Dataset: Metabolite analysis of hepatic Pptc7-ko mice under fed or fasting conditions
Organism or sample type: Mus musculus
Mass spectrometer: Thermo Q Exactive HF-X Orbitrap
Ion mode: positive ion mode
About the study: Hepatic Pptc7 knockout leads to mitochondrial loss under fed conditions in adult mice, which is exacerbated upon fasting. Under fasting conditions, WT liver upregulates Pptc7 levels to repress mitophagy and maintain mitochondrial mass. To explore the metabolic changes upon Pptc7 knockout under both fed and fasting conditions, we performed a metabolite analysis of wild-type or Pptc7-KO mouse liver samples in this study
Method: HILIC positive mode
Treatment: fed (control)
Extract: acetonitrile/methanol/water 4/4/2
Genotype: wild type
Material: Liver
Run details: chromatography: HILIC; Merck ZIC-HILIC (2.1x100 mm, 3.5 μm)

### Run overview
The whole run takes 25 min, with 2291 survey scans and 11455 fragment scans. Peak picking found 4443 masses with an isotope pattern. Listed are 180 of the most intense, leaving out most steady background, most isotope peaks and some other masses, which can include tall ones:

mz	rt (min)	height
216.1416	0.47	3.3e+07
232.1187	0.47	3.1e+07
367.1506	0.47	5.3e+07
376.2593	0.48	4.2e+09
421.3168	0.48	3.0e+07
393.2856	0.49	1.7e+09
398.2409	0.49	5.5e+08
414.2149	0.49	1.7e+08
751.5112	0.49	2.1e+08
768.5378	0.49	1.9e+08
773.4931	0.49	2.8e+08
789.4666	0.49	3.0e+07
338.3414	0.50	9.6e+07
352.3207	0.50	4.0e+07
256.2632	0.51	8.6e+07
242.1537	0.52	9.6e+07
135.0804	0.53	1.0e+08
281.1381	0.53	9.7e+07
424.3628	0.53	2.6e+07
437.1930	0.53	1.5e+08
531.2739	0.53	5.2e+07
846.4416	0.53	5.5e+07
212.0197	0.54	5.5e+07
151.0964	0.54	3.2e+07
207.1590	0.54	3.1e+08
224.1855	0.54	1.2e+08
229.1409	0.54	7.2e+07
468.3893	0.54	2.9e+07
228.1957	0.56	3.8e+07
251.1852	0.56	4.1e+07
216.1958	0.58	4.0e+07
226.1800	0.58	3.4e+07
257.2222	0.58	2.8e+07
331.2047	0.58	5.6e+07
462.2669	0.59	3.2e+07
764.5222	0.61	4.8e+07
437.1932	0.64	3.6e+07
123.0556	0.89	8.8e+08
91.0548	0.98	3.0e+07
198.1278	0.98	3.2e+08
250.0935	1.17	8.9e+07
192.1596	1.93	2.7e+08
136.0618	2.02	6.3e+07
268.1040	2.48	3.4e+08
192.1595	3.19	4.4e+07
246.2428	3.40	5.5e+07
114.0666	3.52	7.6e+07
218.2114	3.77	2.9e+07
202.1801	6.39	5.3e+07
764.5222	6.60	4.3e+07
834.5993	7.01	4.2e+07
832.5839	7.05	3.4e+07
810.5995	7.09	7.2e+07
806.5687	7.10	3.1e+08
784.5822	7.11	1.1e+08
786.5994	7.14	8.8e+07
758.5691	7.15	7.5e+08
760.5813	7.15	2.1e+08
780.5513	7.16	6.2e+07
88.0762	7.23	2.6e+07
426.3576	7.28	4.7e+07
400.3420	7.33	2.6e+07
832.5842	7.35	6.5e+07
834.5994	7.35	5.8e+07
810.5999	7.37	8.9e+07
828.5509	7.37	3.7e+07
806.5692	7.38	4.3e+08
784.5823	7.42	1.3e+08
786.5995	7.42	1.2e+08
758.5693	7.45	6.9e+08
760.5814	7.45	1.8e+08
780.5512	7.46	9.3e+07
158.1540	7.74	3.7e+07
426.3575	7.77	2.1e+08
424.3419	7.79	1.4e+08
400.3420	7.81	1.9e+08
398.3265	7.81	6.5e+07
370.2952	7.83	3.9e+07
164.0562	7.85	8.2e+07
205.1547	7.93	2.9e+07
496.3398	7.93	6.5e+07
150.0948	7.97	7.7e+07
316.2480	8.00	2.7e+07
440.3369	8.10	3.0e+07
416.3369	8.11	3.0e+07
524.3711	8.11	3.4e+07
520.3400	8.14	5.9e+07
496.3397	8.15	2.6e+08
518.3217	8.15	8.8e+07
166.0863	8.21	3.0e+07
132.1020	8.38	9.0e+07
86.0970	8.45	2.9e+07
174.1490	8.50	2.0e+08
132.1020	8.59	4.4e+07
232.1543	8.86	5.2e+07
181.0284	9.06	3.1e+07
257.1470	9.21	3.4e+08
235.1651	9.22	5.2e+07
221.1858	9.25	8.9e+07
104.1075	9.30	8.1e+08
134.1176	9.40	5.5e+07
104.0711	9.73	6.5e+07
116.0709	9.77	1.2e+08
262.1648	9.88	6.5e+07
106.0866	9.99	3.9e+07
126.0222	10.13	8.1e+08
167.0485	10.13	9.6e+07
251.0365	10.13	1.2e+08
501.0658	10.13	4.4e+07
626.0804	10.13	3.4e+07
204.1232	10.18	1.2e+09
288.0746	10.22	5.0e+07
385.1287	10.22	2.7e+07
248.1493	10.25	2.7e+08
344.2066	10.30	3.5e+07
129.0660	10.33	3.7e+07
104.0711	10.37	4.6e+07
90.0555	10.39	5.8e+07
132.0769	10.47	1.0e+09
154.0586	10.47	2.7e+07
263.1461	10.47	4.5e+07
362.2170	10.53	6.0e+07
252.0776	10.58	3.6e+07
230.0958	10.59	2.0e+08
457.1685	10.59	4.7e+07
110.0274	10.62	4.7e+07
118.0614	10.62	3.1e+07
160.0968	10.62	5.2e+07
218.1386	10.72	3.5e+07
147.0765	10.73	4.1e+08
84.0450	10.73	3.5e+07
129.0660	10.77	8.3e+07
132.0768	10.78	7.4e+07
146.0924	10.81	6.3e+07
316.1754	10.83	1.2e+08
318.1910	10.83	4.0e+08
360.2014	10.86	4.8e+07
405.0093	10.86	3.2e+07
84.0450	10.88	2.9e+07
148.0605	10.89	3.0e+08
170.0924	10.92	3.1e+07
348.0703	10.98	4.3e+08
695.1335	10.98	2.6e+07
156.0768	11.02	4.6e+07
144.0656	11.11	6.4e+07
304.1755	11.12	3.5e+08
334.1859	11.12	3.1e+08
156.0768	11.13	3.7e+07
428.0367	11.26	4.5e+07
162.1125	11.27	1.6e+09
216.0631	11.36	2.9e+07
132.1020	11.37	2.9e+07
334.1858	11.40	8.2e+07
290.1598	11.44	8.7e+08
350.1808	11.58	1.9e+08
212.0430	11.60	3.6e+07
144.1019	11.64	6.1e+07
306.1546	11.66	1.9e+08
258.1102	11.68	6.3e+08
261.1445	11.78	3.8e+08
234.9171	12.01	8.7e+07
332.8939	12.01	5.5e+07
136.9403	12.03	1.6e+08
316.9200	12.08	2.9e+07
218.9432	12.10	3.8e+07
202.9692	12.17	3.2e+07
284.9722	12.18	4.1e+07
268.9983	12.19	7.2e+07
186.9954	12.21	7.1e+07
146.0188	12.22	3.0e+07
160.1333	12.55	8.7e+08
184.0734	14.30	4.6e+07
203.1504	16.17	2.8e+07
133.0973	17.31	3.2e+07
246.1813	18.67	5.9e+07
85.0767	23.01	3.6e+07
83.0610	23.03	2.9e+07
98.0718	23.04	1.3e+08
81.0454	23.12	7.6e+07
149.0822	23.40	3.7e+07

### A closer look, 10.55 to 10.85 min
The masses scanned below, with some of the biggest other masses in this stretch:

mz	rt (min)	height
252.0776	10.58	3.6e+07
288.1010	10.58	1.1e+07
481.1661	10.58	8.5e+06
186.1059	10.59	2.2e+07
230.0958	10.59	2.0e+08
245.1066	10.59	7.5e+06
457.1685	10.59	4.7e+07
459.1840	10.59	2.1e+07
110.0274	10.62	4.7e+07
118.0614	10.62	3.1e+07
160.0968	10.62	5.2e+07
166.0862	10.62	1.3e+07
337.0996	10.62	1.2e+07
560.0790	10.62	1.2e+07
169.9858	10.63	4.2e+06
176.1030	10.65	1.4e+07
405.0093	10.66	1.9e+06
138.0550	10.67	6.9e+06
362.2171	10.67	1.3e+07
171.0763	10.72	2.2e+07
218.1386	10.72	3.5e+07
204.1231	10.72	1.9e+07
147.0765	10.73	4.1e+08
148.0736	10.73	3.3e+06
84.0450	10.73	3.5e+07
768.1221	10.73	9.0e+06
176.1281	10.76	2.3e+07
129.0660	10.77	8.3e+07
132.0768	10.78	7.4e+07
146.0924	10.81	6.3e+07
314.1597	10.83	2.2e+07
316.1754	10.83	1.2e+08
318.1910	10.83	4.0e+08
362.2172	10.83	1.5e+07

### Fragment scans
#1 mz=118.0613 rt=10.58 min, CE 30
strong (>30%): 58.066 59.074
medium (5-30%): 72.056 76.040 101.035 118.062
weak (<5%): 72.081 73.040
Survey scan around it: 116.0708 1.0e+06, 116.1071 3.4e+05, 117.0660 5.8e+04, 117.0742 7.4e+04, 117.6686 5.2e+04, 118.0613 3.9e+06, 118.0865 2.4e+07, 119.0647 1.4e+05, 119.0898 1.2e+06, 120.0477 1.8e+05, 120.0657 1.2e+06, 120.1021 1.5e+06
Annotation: C3H8N3O2+; most likely C3H7N3O2 as [M+H]+. No structure assigned. The spectrum may be mixed.

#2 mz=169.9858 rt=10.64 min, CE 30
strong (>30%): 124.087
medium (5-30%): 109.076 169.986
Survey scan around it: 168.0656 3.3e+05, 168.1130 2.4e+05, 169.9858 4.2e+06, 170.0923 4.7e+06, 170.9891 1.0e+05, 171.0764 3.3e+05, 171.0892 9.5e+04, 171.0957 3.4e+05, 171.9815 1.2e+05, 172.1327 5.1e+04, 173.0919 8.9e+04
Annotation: Unassigned. The spectrum may be mixed.

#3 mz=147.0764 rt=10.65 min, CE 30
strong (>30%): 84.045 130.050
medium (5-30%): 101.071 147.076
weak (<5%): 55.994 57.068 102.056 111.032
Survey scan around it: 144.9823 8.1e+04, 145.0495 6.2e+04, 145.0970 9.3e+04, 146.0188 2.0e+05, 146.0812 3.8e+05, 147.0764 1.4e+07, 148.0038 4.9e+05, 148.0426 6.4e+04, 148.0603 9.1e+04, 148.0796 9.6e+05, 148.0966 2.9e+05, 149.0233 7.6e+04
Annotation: Glutamine, NC(=O)CCC(N)C(=O)O; C5H10N2O3, [M+H]+. No standard was run. Confidence 0.91.
Ranked candidates for C5H10N2O3 [M+H]+: Glutamine, NC(=O)CCC(N)C(=O)O, p=91%; not listed, p=9%
Assigned peaks: 147.076 C5H11N2O3+ (precursor); 130.050 C5H8NO3+ loss of NH3; 101.071 C4H9N2O+ loss of CH2O2; 84.045 C4H6NO+ loss of CH5NO2

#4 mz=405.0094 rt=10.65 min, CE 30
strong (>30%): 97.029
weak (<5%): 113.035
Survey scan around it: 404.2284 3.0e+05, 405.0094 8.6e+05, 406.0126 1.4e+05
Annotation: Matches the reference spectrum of Uridine 5'-diphosphate. Formula C9H14N2O12P2, ion [M+H]+, structure O=c1ccn(C2OC(COP(=O)(O)OP(=O)(O)O)C(O)C2O)c(=O)[nH]1.
Assigned peaks: 113.035 C4H5N2O2+ from *n1ccc(=O)[nH]c1=O; 97.029 C5H5O2+

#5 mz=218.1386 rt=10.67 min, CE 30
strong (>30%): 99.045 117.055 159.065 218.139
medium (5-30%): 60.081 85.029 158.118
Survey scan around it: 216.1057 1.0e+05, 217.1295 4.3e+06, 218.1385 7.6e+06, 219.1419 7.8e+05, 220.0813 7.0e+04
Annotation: C10H20NO4+; most likely C10H20NO4 as [M]+. No structure assigned. Confidence 0.82.
Assigned peaks: 218.139 C10H20NO4+ (precursor); 159.065 C7H11O4+ loss of C3H9N; 158.118 C8H16NO2+ loss of C2H4O2; 117.055 C5H9O3+; 99.045 C5H7O2+; 85.029 C4H5O2+; 60.081 C3H10N+

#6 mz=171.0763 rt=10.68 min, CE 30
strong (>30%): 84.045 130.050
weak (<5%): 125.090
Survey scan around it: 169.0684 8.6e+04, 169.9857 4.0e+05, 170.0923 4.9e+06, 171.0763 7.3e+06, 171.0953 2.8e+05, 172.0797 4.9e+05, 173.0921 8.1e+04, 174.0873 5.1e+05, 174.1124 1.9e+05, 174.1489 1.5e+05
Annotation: Ion formula C7H11N2O3+; adduct and structure open. Confidence 0.99.
Assigned peaks: 130.050 C5H8NO3+ loss of C2H3N; 84.045 C4H6NO+ loss of C3H5NO2

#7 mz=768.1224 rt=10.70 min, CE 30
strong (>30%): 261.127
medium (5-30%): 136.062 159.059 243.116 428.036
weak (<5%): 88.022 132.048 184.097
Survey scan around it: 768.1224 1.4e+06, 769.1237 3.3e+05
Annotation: [M+H]+, C21H36N7O16P3S, CC(C)(COP(=O)(O)OP(=O)(O)OCC1OC(n2cnc3c(N)ncnc32)C(O)C1OP(=O)(O)O)C(O)C(=O)NCCC(=O)NCCS, Coenzyme a [level 2].
Assigned peaks: 159.059 C6H11N2OS+; 136.062 C5H6N5+ protonated adenine; 132.048 C5H10NOS+ from *CCC(=O)NCCS; 88.022 C3H6NS+

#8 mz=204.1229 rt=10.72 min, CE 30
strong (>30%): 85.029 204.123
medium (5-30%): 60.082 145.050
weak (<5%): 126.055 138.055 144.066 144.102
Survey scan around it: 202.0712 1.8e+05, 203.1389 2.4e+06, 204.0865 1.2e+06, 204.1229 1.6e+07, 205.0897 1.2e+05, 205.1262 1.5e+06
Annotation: Ion formula C9H18NO4+; adduct and structure open. Confidence 1.00.
Assigned peaks: 204.123 C9H18NO4+ (precursor); 145.050 C6H9O4+ loss of C3H9N; 144.102 C7H14NO2+ loss of C2H4O2; 85.029 C4H5O2+; 60.082 C3H10N+

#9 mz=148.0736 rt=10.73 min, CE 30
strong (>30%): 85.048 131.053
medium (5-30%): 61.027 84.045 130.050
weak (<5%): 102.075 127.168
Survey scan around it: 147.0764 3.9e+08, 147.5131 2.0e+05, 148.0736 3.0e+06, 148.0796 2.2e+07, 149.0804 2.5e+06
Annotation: Low-mass fragments fit 84.045 C4H6NO+. Commonly read as 84.045 (glutamate or glutamine fragment), though other structures fit. The spectrum may be mixed.

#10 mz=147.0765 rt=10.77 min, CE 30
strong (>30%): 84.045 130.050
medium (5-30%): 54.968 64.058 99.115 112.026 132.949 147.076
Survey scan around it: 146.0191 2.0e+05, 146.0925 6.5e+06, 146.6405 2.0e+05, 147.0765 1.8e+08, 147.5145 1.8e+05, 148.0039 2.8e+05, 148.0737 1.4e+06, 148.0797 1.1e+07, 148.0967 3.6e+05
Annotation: C5H11N2O3+; most likely C5H10N2O3 as [M+H]+. No structure assigned. Confidence 0.94. Class: Carboxylic acids and derivatives.
Ranked candidates for C5H10N2O3 [M+H]+: Glutamine, NC(=O)CCC(N)C(=O)O, p=46%; 2-(1-aminopropan-2-ylamino)-2-oxoacetic acid, CC(CN)NC(=O)C(=O)O, p=3%; not listed, p=51%
Assigned peaks: 147.076 C5H11N2O3+ (precursor); 130.050 C5H8NO3+ loss of NH3; 84.045 C4H6NO+ loss of CH5NO2

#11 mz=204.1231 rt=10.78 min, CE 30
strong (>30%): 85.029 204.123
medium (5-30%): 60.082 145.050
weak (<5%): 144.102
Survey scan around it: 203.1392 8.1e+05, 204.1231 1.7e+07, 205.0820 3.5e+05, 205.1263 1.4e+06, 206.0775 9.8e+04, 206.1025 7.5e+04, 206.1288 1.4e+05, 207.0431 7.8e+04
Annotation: Ion formula C9H18NO4+; adduct and structure open. Confidence 1.00.
Assigned peaks: 204.123 C9H18NO4+ (precursor); 145.050 C6H9O4+ loss of C3H9N; 144.102 C7H14NO2+ loss of C2H4O2; 85.029 C4H5O2+; 60.082 C3H10N+

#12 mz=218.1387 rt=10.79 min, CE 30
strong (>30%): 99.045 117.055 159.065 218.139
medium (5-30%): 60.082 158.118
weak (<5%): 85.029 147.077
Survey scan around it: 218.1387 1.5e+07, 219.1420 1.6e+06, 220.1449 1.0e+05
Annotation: Ion formula C10H20NO4+; adduct and structure open. Confidence 1.00.
Assigned peaks: 218.139 C10H20NO4+ (precursor); 159.065 C7H11O4+ loss of C3H9N; 158.118 C8H16NO2+ loss of C2H4O2; 117.055 C5H9O3+; 99.045 C5H7O2+; 85.029 C4H5O2+; 60.082 C3H10N+

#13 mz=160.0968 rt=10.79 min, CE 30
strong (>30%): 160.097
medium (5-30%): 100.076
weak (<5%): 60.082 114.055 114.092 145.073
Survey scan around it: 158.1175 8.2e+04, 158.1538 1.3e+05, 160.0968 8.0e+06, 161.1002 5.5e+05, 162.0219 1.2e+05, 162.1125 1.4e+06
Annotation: Best ion formula, uncertain: C7H14NO3+. Confidence 0.78.
Assigned peaks: 160.097 C7H14NO3+ (precursor); 114.092 C6H12NO+ loss of CH2O2; 114.055 C5H8NO2+ loss of C2H6O; 100.076 C5H10NO+ loss of C2H4O2; 60.082 C3H10N+

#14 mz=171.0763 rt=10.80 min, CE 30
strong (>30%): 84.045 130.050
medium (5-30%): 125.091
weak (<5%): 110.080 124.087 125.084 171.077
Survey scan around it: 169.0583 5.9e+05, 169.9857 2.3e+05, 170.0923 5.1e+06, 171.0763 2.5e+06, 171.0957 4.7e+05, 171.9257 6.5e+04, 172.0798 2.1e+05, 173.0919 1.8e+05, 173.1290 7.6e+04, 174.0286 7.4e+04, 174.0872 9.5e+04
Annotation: Ion formula C7H11N2O3+; adduct and structure open. Confidence 0.99.
Assigned peaks: 171.077 C7H11N2O3+ (precursor); 130.050 C5H8NO3+ loss of C2H3N; 84.045 C4H6NO+ loss of C3H5NO2

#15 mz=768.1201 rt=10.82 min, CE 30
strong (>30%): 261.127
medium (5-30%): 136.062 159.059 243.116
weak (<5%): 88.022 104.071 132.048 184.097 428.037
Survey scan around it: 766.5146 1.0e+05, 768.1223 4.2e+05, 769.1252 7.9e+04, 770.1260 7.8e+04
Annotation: Neutral formula C21H36N7O16P3S ([M+H]+); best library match Coenzyme a, SMILES CC(C)(COP(=O)(O)OP(=O)(O)OCC1OC(n2cnc3c(N)ncnc32)C(O)C1OP(=O)(O)O)C(O)C(=O)NCCC(=O)NCCS.
Assigned peaks: 159.059 C6H11N2OS+; 136.062 C5H6N5+ protonated adenine; 132.048 C5H10NOS+ from *CCC(=O)NCCS; 88.022 C3H6NS+

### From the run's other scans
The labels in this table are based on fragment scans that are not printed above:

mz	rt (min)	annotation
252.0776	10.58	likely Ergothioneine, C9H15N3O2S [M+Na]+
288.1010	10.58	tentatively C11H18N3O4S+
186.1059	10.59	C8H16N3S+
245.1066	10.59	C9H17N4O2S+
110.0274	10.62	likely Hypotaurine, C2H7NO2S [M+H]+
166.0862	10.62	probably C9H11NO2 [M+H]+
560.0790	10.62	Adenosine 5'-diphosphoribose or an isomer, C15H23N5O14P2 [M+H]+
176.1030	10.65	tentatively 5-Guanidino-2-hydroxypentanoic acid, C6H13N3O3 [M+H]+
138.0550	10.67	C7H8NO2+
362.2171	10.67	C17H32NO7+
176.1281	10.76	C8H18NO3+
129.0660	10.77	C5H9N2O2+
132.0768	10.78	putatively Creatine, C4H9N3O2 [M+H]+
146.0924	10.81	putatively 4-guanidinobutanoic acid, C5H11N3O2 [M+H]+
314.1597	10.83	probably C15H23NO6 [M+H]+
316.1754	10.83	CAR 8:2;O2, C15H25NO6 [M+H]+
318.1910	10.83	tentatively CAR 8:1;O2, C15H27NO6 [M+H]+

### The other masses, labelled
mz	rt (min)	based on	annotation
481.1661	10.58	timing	probably [2M+Na]+ of the molecule that gives 252.0776 (likely Ergothioneine)
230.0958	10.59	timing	probably [M+H]+ of the molecule that gives 252.0776 (likely Ergothioneine)
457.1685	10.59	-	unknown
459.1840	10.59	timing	probably [2M+H]+ of the molecule that gives 252.0776 (likely Ergothioneine)
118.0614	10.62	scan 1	probably C3H7N3O2 [M+H]+ (the spectrum may be mixed)
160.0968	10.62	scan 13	tentatively C7H14NO3+, in a PEG-type series, so probably a contaminant
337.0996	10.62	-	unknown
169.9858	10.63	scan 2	unknown
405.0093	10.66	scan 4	putatively Uridine 5'-diphosphate, C9H14N2O12P2 [M+H]+
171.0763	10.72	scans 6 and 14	C7H11N2O3+
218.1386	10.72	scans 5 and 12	probably C10H20NO4 [M]+
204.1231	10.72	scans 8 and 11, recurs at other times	C9H18NO4+ (perhaps background, or a peak's tail)
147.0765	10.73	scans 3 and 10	Glutamine, C5H10N2O3 [M+H]+
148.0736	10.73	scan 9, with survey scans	probably an isotope peak of 147.0765
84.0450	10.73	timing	probably an in-source fragment of the molecule that gives 147.0765 (Glutamine)
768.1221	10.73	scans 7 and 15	putatively Coenzyme a, C21H36N7O16P3S [M+H]+
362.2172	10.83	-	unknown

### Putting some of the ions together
- At 10.58 min, 4 masses probably come from one molecule, likely Ergothioneine (C9H15N3O2S): 252.0776 [M+Na]+, 230.0958 [M+H]+, 459.1840 [2M+H]+ and 481.1661 [2M+Na]+.
- At 10.73 min, 2 masses probably come from one molecule, Glutamine (C5H10N2O3): 147.0765 [M+H]+ and 84.0450 fragment.